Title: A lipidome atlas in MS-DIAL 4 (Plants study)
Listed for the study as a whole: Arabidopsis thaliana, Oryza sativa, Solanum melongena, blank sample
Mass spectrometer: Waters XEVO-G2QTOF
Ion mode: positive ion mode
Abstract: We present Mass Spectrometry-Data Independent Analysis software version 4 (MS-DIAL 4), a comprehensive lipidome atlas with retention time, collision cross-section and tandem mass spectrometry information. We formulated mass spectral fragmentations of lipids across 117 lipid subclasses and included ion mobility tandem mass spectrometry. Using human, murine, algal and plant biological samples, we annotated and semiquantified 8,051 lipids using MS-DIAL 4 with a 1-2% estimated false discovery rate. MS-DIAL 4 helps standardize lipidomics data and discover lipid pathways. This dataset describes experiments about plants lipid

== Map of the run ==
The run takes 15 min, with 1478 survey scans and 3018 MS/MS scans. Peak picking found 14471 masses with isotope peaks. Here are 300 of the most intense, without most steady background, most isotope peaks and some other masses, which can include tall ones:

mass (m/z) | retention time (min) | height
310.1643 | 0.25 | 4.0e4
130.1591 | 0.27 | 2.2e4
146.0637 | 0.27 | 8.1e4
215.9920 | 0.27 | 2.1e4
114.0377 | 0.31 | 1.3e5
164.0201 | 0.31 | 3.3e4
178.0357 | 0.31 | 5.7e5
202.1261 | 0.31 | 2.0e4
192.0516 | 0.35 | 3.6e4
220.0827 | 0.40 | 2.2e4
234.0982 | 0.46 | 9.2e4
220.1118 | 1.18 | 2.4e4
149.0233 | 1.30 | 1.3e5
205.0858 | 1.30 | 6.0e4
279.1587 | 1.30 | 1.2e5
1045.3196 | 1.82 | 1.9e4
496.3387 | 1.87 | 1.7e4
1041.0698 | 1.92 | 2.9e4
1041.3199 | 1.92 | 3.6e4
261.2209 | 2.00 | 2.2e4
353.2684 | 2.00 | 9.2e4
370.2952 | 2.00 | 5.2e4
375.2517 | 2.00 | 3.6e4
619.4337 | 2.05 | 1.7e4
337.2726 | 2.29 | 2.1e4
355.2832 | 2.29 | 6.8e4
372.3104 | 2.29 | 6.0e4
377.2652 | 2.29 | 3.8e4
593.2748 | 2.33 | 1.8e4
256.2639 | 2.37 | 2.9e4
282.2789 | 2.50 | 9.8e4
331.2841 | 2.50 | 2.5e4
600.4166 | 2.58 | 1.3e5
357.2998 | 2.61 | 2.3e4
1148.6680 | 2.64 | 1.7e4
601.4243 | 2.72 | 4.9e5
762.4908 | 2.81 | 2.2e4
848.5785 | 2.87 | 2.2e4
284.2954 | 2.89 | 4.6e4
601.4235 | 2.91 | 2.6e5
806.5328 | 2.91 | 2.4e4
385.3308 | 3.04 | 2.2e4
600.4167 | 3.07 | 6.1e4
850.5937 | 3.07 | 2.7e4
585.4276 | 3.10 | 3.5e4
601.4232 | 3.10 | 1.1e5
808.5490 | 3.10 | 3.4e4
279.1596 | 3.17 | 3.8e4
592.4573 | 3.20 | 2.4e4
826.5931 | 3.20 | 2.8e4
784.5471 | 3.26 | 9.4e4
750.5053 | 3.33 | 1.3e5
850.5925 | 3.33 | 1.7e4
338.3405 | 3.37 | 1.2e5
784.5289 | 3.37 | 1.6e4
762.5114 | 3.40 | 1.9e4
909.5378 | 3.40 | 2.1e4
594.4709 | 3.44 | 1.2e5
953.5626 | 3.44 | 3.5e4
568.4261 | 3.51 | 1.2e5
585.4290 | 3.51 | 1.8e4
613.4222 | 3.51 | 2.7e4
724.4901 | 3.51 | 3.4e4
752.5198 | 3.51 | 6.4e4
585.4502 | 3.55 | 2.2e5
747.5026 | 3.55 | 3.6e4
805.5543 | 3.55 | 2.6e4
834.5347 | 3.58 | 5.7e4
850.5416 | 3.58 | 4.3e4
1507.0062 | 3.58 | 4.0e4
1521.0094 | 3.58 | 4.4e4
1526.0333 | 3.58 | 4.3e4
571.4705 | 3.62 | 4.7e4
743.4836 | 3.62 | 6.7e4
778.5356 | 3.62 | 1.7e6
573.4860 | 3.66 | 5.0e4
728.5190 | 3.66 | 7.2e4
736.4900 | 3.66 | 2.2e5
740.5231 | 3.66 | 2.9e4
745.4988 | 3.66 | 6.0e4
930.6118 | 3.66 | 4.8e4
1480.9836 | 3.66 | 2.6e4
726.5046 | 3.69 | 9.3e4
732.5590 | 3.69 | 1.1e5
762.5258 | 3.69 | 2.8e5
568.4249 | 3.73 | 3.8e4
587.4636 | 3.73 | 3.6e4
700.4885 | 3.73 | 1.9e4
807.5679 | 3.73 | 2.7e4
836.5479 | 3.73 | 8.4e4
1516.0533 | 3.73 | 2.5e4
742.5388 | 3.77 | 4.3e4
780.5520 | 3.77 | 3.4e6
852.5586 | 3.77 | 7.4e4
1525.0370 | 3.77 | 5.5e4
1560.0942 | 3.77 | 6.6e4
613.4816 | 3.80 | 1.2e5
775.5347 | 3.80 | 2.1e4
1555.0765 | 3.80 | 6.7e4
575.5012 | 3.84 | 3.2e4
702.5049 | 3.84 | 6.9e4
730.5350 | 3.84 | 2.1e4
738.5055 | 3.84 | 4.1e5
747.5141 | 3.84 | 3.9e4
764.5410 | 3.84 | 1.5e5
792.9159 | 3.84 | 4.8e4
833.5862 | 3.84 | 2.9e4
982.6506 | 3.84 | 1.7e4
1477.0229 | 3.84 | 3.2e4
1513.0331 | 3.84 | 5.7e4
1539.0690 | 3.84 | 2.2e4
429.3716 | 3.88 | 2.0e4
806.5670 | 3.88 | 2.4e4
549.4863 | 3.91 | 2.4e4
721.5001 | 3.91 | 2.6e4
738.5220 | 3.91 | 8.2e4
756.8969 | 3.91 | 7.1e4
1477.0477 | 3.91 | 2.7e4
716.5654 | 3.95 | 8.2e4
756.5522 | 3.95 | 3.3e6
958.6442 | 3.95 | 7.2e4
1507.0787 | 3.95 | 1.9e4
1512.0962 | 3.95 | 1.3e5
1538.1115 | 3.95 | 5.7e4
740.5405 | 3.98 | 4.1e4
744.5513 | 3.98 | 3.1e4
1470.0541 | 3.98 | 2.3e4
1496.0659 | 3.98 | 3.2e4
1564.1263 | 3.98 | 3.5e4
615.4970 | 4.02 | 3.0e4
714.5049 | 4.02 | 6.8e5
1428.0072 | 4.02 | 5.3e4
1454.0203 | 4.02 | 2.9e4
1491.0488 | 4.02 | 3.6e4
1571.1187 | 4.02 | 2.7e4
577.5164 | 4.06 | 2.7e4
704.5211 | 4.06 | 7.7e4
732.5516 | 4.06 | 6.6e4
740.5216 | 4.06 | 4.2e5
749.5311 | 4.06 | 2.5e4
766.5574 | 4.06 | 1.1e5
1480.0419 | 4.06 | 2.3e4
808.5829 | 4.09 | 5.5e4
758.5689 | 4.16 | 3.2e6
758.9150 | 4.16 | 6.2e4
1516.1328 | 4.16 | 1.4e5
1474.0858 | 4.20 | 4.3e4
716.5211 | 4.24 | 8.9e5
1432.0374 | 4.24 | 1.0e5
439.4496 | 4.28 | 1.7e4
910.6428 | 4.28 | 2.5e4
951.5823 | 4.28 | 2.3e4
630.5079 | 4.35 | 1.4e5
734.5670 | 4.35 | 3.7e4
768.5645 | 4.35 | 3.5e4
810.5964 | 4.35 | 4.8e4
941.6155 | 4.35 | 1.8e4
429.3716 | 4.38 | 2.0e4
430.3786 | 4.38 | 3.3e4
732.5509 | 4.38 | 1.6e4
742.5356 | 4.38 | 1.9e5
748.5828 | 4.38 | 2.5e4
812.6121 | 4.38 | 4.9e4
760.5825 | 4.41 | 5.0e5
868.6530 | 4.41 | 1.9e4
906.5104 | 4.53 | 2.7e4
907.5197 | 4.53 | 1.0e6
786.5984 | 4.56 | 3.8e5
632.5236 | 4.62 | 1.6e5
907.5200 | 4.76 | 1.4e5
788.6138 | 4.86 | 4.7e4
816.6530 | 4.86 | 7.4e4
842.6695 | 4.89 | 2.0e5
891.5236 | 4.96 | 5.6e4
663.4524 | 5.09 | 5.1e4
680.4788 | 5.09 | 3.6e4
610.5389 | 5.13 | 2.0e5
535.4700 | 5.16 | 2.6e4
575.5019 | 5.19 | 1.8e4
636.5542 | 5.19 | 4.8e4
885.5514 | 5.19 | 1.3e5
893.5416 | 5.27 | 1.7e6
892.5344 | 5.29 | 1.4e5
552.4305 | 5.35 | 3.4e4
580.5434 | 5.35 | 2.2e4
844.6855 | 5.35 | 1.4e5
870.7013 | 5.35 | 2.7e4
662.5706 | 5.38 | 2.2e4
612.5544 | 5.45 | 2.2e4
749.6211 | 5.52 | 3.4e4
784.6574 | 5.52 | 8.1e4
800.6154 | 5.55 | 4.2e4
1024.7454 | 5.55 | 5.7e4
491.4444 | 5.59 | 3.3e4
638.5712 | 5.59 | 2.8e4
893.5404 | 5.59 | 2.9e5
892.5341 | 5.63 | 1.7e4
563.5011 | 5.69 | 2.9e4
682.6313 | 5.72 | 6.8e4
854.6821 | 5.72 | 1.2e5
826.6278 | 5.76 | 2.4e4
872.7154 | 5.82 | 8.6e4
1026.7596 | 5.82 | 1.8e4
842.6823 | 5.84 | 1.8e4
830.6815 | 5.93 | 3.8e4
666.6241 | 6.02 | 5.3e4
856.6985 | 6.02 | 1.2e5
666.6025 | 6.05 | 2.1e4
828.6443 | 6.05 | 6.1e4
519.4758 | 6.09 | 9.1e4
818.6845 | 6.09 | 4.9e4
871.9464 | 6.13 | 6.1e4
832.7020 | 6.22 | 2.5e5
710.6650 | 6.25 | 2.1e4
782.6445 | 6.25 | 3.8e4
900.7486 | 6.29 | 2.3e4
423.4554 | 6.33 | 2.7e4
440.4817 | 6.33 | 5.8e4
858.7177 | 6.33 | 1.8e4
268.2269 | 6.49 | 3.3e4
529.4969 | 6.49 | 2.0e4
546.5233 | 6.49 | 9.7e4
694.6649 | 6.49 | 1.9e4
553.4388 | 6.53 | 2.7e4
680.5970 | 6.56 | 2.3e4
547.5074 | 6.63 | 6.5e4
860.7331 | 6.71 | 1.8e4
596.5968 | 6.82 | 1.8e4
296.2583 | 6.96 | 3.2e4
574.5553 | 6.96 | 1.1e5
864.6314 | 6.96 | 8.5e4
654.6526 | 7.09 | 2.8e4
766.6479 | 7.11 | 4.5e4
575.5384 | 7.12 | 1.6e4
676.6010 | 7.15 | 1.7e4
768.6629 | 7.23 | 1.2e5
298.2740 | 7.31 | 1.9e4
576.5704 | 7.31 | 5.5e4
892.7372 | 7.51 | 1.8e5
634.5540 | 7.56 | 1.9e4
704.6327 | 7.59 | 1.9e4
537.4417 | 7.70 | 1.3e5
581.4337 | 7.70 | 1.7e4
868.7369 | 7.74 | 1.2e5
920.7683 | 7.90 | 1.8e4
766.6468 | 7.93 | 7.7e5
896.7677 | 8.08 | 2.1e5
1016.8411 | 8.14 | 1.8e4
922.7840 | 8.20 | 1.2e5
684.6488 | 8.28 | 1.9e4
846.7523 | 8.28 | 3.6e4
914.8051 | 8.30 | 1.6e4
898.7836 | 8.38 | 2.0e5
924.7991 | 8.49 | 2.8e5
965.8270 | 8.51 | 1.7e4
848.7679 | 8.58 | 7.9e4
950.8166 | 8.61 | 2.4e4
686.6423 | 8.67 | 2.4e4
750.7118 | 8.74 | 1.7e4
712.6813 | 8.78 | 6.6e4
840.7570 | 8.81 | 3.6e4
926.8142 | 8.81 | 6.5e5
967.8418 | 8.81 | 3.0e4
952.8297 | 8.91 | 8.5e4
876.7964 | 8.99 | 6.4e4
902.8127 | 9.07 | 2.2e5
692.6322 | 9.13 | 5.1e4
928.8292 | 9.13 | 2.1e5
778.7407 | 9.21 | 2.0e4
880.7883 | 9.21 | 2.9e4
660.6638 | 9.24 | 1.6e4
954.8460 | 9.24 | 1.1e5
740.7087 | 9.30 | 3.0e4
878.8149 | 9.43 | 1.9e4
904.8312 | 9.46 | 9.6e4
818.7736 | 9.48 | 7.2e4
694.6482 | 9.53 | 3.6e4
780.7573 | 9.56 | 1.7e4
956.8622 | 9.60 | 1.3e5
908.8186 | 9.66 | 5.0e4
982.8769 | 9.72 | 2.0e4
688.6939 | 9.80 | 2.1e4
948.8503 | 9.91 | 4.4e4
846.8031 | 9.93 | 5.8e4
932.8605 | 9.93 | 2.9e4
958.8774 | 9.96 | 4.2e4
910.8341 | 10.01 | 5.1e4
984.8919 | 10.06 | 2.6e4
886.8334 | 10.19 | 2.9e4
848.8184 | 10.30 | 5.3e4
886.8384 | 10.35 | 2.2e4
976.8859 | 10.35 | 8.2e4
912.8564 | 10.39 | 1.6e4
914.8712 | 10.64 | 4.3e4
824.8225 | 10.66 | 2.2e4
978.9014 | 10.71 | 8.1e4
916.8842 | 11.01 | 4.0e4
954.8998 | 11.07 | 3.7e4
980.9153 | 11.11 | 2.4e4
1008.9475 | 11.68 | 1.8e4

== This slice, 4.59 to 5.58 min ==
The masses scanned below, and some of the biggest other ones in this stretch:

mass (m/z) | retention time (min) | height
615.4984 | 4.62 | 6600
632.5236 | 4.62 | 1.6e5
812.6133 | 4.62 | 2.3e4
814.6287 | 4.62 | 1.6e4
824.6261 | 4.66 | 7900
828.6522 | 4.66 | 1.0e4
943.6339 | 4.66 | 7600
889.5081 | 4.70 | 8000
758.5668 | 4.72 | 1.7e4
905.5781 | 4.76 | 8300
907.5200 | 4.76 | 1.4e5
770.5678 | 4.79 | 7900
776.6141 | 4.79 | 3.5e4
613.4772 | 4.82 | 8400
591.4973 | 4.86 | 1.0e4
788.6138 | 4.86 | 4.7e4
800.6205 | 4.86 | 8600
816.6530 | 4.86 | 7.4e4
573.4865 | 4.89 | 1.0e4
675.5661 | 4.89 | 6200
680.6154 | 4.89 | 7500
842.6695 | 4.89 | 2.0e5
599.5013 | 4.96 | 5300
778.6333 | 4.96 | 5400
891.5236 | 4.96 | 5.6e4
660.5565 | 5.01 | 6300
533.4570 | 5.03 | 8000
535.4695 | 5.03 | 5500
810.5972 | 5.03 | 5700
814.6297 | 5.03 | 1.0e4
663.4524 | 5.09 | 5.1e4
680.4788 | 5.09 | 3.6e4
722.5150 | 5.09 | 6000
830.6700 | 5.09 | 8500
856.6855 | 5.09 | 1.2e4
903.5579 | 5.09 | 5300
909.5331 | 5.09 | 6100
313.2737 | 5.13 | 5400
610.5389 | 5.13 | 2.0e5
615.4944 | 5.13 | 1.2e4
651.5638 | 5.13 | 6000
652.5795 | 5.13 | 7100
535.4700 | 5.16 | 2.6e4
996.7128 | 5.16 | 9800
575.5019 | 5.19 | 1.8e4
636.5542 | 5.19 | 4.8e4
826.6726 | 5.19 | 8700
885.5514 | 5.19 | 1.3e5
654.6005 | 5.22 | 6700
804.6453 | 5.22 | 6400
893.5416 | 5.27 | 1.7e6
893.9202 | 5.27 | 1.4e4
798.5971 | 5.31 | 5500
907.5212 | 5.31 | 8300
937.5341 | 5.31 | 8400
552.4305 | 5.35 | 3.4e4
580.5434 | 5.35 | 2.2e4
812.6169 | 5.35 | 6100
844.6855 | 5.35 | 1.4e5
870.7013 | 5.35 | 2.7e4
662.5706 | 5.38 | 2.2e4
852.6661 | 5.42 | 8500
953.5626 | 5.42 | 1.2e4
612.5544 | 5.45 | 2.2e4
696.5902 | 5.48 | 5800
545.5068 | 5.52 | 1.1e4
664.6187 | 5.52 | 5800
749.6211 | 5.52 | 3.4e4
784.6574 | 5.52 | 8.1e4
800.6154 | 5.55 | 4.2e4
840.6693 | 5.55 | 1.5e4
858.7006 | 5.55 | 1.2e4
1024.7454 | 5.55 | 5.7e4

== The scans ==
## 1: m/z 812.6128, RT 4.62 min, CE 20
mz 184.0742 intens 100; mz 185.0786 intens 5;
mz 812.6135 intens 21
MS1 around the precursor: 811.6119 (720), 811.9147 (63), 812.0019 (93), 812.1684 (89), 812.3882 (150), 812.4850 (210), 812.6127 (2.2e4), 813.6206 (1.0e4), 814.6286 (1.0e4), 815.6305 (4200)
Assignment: C46H87NO8P+; most likely C46H86NO8P as [M+H]+. No structure assigned.
Peak assignments:
- 184.0742 = C5H15NO4P+
- 812.6135 = precursor

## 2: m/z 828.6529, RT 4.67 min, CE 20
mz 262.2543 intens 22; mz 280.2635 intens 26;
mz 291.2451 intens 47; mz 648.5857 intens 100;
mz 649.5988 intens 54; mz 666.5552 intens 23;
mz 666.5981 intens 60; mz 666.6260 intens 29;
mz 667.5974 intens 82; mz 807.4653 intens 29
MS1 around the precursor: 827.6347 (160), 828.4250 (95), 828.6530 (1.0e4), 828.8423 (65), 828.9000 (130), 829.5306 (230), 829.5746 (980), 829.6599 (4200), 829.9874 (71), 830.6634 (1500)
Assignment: A weak lead: HexCer 41:2;O4, C47H89NO10, [M+H]+.
Peak assignments:
- 262.2543 = C18H32N+
- 280.2635 = C18H34NO+
- 648.5857 = C45H76O2+•
- 666.5552 = C36H76NO9+ loss of C11H14O
- 666.5981 = C45H78O3+•

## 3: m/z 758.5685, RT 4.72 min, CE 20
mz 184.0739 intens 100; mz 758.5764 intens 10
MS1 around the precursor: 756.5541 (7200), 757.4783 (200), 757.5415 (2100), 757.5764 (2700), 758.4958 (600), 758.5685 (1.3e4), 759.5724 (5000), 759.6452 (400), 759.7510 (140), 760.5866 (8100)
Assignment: Fragments are those of a phosphatidylcholine. Mass fits PC 34:2, C42H80NO8P, as [M+H]+.
Peak assignments:
- 184.0739 = C5H15NO4P+
- 758.5764 = precursor

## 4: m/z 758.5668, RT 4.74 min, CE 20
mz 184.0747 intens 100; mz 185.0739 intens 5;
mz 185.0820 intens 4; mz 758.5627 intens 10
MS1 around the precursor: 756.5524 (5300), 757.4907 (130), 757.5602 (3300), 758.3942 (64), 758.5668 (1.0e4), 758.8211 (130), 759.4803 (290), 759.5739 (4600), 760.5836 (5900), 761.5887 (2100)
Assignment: Lipid: PC 34:2 (C42H80NO8P, [M+H]+).
Peak assignments:
- 184.0747 = C5H15NO4P+
- 185.0820 = C9H13O4+

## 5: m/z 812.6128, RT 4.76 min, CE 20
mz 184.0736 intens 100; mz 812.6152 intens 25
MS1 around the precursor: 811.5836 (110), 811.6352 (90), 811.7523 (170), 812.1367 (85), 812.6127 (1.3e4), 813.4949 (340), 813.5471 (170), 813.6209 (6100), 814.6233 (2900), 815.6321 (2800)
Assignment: Level 3: PC 38:3 | C46H86NO8P | [M+H]+.
Peak assignments:
- 184.0736 = C5H15NO4P+
- 812.6152 = precursor

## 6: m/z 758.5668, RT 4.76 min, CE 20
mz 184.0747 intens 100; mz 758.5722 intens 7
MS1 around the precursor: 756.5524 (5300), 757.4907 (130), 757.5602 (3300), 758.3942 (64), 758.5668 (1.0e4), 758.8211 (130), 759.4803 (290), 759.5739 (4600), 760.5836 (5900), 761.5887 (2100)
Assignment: PC 34:2, C42H80NO8P, [M+H]+; phosphatidylcholine by its class-specific fragments.
Peak assignments:
- 184.0747 = C5H15NO4P+
- 758.5722 = precursor

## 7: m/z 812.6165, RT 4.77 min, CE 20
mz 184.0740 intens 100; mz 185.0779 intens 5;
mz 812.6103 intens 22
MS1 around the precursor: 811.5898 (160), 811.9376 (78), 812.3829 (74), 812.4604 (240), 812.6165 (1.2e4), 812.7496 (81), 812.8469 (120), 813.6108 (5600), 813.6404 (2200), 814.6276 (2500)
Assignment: [M+H]+ of PC 38:3, C46H86NO8P (rule-based lipid annotation). Sum composition; the individual chains are not resolved.
Peak assignments:
- 184.0740 = C5H15NO4P+
- 812.6103 = precursor

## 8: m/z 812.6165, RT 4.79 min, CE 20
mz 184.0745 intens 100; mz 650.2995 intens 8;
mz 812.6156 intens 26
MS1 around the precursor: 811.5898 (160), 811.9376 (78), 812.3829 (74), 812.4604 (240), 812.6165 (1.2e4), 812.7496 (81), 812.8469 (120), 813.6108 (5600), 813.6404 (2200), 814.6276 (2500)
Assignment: Fragments are those of a phosphatidylcholine. Mass fits PC 38:3, C46H86NO8P, as [M+H]+.
Peak assignments:
- 184.0745 = C5H15NO4P+
- 812.6156 = precursor

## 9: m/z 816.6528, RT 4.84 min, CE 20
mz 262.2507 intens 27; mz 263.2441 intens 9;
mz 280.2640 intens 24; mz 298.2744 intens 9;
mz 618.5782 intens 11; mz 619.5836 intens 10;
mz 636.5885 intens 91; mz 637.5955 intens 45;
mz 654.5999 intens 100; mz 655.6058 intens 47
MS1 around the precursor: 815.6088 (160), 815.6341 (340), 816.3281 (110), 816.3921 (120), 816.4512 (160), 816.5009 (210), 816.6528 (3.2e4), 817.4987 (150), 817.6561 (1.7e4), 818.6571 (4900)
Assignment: A weak lead: HexCer 40:1;O4, C46H89NO10, [M+H]+.
Peak assignments:
- 280.2640 = C18H34NO+
- 298.2744 = C18H36NO2+
- 618.5782 = C44H74O+•
- 619.5836 = C44H75O+
- 636.5885 = C44H76O2+•
- 637.5955 = C44H77O2+
- 654.5999 = C44H78O3+•

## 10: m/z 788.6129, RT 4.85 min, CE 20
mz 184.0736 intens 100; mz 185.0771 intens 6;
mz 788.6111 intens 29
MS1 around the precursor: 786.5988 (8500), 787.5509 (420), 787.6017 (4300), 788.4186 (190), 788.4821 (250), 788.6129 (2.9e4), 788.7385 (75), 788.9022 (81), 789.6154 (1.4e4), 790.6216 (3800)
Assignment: Lipid: PC 36:1 (C44H86NO8P, [M+H]+).
Peak assignments:
- 184.0736 = C5H15NO4P+
- 788.6111 = precursor

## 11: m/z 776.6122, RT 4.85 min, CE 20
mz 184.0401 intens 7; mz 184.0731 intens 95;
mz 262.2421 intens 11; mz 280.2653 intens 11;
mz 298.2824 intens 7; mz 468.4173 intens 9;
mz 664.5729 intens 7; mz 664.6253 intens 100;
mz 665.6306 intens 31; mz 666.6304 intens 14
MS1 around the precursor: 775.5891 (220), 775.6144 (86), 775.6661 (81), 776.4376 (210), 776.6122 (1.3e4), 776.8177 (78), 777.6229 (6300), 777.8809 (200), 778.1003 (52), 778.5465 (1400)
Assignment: PC 35:0, C43H86NO8P, [M+H]+; phosphatidylcholine by its class-specific fragments.
Peak assignments:
- 184.0401 = C11H6NO2+
- 184.0731 = C5H15NO4P+
- 280.2653 = C18H34NO+
- 664.6253 = C42H82NO4+ loss of CH5O4P

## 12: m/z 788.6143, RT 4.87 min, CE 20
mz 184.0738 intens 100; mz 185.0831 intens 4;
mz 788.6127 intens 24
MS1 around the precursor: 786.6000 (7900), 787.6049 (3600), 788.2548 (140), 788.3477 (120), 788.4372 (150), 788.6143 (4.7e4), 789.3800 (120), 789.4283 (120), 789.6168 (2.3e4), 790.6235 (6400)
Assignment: C44H87NO8P+; most likely C44H86NO8P as [M+H]+. No structure assigned.
Peak assignments:
- 184.0738 = C5H15NO4P+
- 788.6127 = precursor

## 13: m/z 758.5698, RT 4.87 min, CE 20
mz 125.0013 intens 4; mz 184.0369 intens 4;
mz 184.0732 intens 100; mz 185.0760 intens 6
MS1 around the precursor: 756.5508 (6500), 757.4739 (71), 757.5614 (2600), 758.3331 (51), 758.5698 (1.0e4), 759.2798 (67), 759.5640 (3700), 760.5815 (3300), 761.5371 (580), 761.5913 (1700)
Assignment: PC 34:2, C42H80NO8P, [M+H]+; phosphatidylcholine by its class-specific fragments. Only the total of carbons and double bonds is known.
Peak assignments:
- 184.0369 = C4H11NO5P+
- 184.0732 = C5H15NO4P+

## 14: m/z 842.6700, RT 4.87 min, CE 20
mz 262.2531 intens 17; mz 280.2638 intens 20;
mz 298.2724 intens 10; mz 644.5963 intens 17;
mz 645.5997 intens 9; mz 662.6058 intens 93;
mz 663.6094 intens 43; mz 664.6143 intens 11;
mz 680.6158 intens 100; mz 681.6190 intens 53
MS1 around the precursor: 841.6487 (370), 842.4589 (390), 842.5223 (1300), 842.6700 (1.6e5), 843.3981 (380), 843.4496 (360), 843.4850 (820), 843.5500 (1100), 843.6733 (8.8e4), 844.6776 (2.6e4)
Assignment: A weak lead: HexCer 42:2;O4, C48H91NO10, [M+H]+.
Peak assignments:
- 262.2531 = C18H32N+
- 280.2638 = C18H34NO+
- 645.5997 = C46H77O+
- 662.6058 = C46H78O2+•
- 680.6158 = C46H80O3+•
- 681.6190 = C46H81O3+

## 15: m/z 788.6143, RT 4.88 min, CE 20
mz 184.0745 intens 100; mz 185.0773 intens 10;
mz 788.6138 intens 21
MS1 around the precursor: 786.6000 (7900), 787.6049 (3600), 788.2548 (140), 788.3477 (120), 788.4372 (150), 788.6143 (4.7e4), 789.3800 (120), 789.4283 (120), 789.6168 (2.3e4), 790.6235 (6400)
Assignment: PC 36:1, C44H86NO8P, [M+H]+; phosphatidylcholine by its class-specific fragments.
Peak assignments:
- 184.0745 = C5H15NO4P+
- 788.6138 = precursor

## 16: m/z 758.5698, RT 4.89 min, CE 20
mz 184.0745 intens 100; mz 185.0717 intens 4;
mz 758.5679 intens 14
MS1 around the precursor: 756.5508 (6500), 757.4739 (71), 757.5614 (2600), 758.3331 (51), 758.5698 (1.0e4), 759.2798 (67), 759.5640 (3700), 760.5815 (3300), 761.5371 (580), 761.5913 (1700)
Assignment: [M+H]+ of PC 34:2, C42H80NO8P (rule-based lipid annotation). Sum composition; the individual chains are not resolved.
Peak assignments:
- 184.0745 = C5H15NO4P+
- 758.5679 = precursor

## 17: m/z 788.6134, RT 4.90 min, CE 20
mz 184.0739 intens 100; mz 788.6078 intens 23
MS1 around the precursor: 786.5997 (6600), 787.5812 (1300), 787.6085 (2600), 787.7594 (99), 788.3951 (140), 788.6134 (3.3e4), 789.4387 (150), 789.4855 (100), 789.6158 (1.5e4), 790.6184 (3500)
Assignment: PC 36:1, C44H86NO8P, [M+H]+; phosphatidylcholine by its class-specific fragments. Only the total of carbons and double bonds is known.
Peak assignments:
- 184.0739 = C5H15NO4P+

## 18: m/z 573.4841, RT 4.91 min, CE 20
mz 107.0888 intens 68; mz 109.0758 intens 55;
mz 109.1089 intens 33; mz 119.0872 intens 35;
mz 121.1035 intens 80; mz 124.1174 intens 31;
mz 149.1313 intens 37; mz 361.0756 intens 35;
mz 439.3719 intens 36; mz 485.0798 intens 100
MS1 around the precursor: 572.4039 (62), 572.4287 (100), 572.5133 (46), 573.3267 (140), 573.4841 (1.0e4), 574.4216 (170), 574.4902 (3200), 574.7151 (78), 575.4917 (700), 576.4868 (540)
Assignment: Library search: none. No confident formula. Fragments with one fitting formula: 109.0758 C6H9N2+.

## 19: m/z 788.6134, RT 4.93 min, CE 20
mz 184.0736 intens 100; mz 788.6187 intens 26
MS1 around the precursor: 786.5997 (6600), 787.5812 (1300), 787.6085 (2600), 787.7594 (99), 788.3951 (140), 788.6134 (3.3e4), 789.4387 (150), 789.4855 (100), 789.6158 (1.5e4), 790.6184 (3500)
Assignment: [M+H]+ of PC 36:1, C44H86NO8P (rule-based lipid annotation).
Peak assignments:
- 184.0736 = C5H15NO4P+
- 788.6187 = precursor

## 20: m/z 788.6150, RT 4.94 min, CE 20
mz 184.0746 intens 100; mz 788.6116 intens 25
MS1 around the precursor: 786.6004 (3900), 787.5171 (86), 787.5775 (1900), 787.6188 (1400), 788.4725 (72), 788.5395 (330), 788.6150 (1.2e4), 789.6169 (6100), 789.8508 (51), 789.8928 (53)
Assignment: [M+H]+ of PC 36:1, C44H86NO8P (rule-based lipid annotation).
Peak assignments:
- 184.0746 = C5H15NO4P+
- 788.6116 = precursor

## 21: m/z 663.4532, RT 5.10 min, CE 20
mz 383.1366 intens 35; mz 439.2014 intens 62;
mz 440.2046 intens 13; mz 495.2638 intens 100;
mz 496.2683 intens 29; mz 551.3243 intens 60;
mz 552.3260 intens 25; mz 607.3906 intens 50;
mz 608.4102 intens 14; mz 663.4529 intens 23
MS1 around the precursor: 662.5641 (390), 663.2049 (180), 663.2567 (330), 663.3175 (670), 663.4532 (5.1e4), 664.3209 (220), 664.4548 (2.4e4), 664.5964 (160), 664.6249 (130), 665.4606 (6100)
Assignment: Tentative composition C42H64O4P+. Another ion of the same compound would help confirm this.

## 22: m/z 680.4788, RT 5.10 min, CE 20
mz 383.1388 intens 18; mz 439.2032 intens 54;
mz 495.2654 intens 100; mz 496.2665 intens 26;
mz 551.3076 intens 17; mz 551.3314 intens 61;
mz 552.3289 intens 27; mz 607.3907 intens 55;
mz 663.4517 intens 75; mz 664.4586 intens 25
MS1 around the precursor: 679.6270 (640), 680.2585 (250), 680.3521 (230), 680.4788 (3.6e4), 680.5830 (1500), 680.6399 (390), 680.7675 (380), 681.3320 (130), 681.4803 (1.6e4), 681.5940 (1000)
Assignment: Tentative composition C42H67NO4P+. Class: Organic phosphoric acids and derivatives.
Peak assignments:
- 439.2032 = C26H32O4P+
- 495.2654 = C30H40O4P+ loss of C12H27N
- 551.3314 = C34H48O4P+ loss of C8H19N
- 552.3289 = C33H47NO4P+ loss of C9H20
- 607.3907 = C38H56O4P+ loss of C4H11N
- 663.4517 = C42H64O4P+ loss of NH3

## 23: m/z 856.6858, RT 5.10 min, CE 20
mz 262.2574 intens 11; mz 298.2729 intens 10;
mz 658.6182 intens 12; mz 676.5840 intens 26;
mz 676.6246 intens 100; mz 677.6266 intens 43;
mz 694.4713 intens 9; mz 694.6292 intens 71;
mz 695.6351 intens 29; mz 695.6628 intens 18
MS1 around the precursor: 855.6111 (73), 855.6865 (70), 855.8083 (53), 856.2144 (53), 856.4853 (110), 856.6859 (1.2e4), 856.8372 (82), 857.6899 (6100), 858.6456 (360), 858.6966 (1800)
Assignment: A weak lead: HexCer 43:2;O4, C49H93NO10, [M+H]+.
Peak assignments:
- 658.6182 = C43H80NO3+ loss of C6H14O7
- 676.6246 = C43H82NO4+ loss of C6H12O6
- 694.6292 = C47H82O3+•
- 695.6628 = C47H85NO2+•

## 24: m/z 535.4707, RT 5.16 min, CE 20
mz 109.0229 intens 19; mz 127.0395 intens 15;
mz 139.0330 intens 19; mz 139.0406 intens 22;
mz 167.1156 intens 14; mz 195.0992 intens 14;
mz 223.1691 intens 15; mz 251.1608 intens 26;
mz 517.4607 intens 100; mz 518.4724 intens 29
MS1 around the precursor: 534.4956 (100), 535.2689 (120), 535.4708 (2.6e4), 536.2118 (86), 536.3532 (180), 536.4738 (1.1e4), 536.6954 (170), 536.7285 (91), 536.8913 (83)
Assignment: Tentative composition C34H63O4+.
Peak assignments:
- 127.0395 = C6H7O3+
- 223.1691 = C14H23O2+
- 517.4607 = C34H61O3+ loss of H2O
- 518.4724 = C34H62O3+•

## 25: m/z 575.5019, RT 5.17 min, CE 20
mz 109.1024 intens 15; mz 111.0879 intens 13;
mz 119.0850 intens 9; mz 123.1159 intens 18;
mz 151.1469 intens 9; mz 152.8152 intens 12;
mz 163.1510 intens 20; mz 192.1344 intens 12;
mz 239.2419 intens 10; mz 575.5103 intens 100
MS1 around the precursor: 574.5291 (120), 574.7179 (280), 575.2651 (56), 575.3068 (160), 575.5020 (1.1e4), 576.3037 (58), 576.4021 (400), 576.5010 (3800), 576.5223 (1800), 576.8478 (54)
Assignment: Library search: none. No confident formula. Fragments with one fitting formula: 109.1024 C8H13+.

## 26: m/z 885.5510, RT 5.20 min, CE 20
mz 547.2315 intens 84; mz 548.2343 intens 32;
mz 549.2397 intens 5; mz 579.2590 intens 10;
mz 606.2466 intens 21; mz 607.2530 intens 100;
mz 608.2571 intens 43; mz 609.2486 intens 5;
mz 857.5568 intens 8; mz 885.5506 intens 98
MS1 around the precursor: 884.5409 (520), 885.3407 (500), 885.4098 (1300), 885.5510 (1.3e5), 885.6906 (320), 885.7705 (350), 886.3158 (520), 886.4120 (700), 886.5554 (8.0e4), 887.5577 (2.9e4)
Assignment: C55H73N4O6+; most likely C55H72N4O6 as [M+H]+. No structure assigned. Class: Tetrapyrroles and derivatives.
Peak assignments:
- 579.2590 = C34H35N4O5+
- 606.2466 = C35H34N4O6+•
- 607.2530 = C35H35N4O6+
- 857.5568 = C54H73N4O5+ loss of CO
- 885.5506 = precursor

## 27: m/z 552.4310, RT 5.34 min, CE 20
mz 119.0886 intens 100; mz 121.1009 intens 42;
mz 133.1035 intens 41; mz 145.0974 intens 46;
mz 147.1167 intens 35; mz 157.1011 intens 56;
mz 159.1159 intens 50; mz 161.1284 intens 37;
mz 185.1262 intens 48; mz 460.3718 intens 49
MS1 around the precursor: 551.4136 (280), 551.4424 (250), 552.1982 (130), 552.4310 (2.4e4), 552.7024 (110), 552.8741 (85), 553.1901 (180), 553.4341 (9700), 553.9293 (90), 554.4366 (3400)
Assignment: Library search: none. No confident formula. Fragments with one fitting formula: 157.1011 C12H13+, 147.1167 C11H15+, 145.0974 C6H13N2O2+.

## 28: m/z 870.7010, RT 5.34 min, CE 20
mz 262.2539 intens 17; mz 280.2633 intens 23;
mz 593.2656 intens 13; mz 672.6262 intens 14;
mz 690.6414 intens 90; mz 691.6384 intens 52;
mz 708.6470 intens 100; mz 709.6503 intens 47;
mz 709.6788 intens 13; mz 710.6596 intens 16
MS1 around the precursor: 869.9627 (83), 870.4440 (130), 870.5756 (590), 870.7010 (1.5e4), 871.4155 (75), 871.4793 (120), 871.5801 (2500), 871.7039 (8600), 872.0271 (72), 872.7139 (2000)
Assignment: A weak lead: HexCer 44:2;O4, C50H95NO10, [M+H]+.
Peak assignments:
- 262.2539 = C18H32N+
- 280.2633 = C18H34NO+
- 690.6414 = C44H84NO4+ loss of C6H12O6
- 691.6384 = C48H83O2+
- 708.6470 = C48H84O3+•
- 709.6788 = C48H87NO2+•
- 710.6596 = C48H86O3+•

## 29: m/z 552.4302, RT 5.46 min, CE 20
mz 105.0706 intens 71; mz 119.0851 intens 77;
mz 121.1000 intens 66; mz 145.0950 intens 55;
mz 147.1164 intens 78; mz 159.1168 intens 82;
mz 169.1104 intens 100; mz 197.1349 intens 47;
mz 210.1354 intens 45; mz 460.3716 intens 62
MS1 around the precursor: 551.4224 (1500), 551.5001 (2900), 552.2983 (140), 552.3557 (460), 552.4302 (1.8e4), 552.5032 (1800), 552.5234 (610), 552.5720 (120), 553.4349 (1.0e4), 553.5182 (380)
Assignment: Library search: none. No confident formula. Fragments with one fitting formula: 159.1168 C12H15+, 105.0706 C8H9+.

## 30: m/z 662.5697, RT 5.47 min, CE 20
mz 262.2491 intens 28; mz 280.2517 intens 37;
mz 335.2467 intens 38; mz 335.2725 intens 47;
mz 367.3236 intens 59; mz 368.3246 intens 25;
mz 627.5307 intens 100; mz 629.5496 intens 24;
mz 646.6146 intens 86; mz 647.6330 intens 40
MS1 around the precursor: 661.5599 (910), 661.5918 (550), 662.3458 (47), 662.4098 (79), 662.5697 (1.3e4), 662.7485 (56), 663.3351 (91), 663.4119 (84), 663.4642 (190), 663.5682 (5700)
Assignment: Tentative composition C41H76NO5+. Some main peaks are unassigned, so the spectrum may be mixed.

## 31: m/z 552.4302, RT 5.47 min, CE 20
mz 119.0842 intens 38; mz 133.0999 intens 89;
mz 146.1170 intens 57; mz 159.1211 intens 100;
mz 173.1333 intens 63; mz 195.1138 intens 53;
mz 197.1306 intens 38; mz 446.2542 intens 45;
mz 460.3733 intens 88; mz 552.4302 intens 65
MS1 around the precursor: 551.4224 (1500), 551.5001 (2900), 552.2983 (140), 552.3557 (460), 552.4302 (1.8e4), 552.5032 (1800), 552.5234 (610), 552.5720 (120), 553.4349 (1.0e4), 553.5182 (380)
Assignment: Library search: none. No confident formula. Fragments with one fitting formula: 173.1333 C13H17+.

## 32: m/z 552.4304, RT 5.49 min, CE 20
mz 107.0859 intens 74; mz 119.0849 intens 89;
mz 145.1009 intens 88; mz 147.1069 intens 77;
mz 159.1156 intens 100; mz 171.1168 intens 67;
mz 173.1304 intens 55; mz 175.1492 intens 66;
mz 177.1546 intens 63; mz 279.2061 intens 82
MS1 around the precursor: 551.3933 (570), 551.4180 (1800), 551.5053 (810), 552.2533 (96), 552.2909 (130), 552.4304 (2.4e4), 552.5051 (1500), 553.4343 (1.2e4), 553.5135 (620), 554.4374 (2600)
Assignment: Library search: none. No confident formula. Fragments with one fitting formula: 171.1168 C13H15+, 145.1009 C11H13+, 107.0859 C8H11+.

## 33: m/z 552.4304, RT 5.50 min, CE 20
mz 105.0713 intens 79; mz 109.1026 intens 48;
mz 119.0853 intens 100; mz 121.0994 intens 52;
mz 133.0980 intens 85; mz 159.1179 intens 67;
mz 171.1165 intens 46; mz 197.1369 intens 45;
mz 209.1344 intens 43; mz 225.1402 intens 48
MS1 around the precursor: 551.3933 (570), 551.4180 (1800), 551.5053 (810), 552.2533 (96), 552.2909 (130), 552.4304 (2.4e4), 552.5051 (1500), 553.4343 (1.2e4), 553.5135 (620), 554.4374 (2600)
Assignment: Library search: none. No confident formula. Fragments with one fitting formula: 159.1179 C12H15+, 119.0853 C9H11+, 109.1026 C8H13+, 105.0713 C8H9+.

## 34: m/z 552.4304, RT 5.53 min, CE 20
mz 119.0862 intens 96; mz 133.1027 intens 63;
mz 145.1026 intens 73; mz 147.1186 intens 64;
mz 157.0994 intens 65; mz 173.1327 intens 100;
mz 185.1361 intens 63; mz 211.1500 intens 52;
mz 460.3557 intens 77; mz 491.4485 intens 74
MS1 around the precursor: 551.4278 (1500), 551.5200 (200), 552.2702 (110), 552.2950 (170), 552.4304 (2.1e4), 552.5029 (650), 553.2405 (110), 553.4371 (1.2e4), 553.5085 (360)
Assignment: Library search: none. No confident formula. Fragments with one fitting formula: 173.1327 C13H17+, 145.1026 C11H13+, 133.1027 C10H13+, 119.0862 C9H11+.

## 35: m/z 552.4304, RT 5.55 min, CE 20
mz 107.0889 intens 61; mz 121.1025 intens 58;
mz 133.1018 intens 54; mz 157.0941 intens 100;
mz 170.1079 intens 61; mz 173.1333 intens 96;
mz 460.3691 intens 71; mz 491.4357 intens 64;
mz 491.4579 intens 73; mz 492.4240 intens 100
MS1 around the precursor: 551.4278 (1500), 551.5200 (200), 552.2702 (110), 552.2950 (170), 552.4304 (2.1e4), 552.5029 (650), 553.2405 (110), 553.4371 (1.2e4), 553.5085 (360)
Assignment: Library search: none. No confident formula. Fragments with one fitting formula: 173.1333 C13H17+, 133.1018 C10H13+.

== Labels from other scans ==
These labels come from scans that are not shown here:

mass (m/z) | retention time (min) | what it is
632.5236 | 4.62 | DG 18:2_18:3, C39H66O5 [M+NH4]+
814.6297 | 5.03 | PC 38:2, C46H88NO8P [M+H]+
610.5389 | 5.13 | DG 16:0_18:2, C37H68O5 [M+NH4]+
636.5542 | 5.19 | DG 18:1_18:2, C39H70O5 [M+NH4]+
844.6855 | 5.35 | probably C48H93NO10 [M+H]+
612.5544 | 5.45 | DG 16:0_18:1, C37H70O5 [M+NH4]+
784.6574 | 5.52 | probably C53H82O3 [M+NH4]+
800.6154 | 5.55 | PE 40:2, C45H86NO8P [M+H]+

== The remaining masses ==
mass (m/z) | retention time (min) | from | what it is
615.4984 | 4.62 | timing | probably [M+H]+ of the molecule that gives 632.5236 (DG 18:2_18:3)
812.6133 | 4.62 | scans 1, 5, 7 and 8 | PC 38:3, C46H86NO8P [M+H]+
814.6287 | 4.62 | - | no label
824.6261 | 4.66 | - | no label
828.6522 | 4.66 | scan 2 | tentatively HexCer 41:2;O4, C47H89NO10 [M+H]+
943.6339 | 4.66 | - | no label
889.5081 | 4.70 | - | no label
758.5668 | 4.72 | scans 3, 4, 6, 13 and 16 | PC 34:2, C42H80NO8P [M+H]+
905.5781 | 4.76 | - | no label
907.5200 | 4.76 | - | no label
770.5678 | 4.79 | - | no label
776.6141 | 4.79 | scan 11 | PC 35:0, C43H86NO8P [M+H]+
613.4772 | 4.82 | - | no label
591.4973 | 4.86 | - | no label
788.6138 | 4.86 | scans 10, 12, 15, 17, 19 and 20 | PC 36:1, C44H86NO8P [M+H]+
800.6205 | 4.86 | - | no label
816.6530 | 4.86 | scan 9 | tentatively HexCer 40:1;O4, C46H89NO10 [M+H]+
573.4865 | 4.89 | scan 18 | no label
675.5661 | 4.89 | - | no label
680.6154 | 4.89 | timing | probably an in-source fragment of the molecule that gives 842.6695 (tentatively HexCer 42:2;O4)
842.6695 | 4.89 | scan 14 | tentatively HexCer 42:2;O4, C48H91NO10 [M+H]+
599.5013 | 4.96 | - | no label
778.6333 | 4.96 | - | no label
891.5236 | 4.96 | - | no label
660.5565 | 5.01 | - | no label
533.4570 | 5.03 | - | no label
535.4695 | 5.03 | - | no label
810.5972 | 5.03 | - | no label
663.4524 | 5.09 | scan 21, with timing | C42H64O4P+, probably an in-source fragment of the molecule that gives 680.4788 (tentatively C42H67NO4P+)
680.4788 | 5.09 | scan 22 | tentatively C42H67NO4P+
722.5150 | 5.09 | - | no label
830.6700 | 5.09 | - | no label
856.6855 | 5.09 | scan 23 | tentatively HexCer 43:2;O4, C49H93NO10 [M+H]+
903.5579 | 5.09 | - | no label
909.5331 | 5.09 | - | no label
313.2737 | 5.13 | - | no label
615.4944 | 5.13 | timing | probably [M+Na]+ of the molecule that gives 610.5389 (DG 16:0_18:2)
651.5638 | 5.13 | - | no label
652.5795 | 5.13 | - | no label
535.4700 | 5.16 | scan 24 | tentatively C34H63O4+
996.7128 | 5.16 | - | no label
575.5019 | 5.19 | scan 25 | no label
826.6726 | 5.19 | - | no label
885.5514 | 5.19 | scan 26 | probably C55H72N4O6 [M+H]+
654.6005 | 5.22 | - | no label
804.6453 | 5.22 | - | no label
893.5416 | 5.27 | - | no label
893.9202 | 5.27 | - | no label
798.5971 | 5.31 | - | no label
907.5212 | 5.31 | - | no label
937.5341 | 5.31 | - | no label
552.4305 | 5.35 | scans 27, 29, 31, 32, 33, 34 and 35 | no label
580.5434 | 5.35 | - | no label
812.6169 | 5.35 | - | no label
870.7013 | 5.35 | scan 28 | tentatively HexCer 44:2;O4, C50H95NO10 [M+H]+
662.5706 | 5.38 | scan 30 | tentatively C41H76NO5+ (the spectrum may be mixed)
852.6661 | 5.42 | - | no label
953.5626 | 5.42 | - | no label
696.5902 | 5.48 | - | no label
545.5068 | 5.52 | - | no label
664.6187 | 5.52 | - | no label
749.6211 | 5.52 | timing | probably [M+H-H2O]+ of the molecule that gives 784.6574 (C53H82O3)
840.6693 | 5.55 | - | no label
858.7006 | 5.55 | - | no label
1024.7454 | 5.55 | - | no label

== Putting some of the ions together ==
- At 4.62 min, 2 masses probably come from one molecule, DG 18:2_18:3 (C39H66O5): 632.5236 [M+NH4]+ and 615.4984 [M+H]+.
- At 4.89 min, 2 masses probably come from one molecule, tentatively HexCer 42:2;O4 (C48H91NO10): 842.6695 [M+H]+ and 680.6154 fragment.
- At 5.13 min, 2 masses probably come from one molecule, DG 16:0_18:2 (C37H68O5): 610.5389 [M+NH4]+ and 615.4944 [M+Na]+.
- At 5.52 min, 2 masses probably come from one molecule, C53H82O3: 784.6574 [M+NH4]+ and 749.6211 [M+H-H2O]+.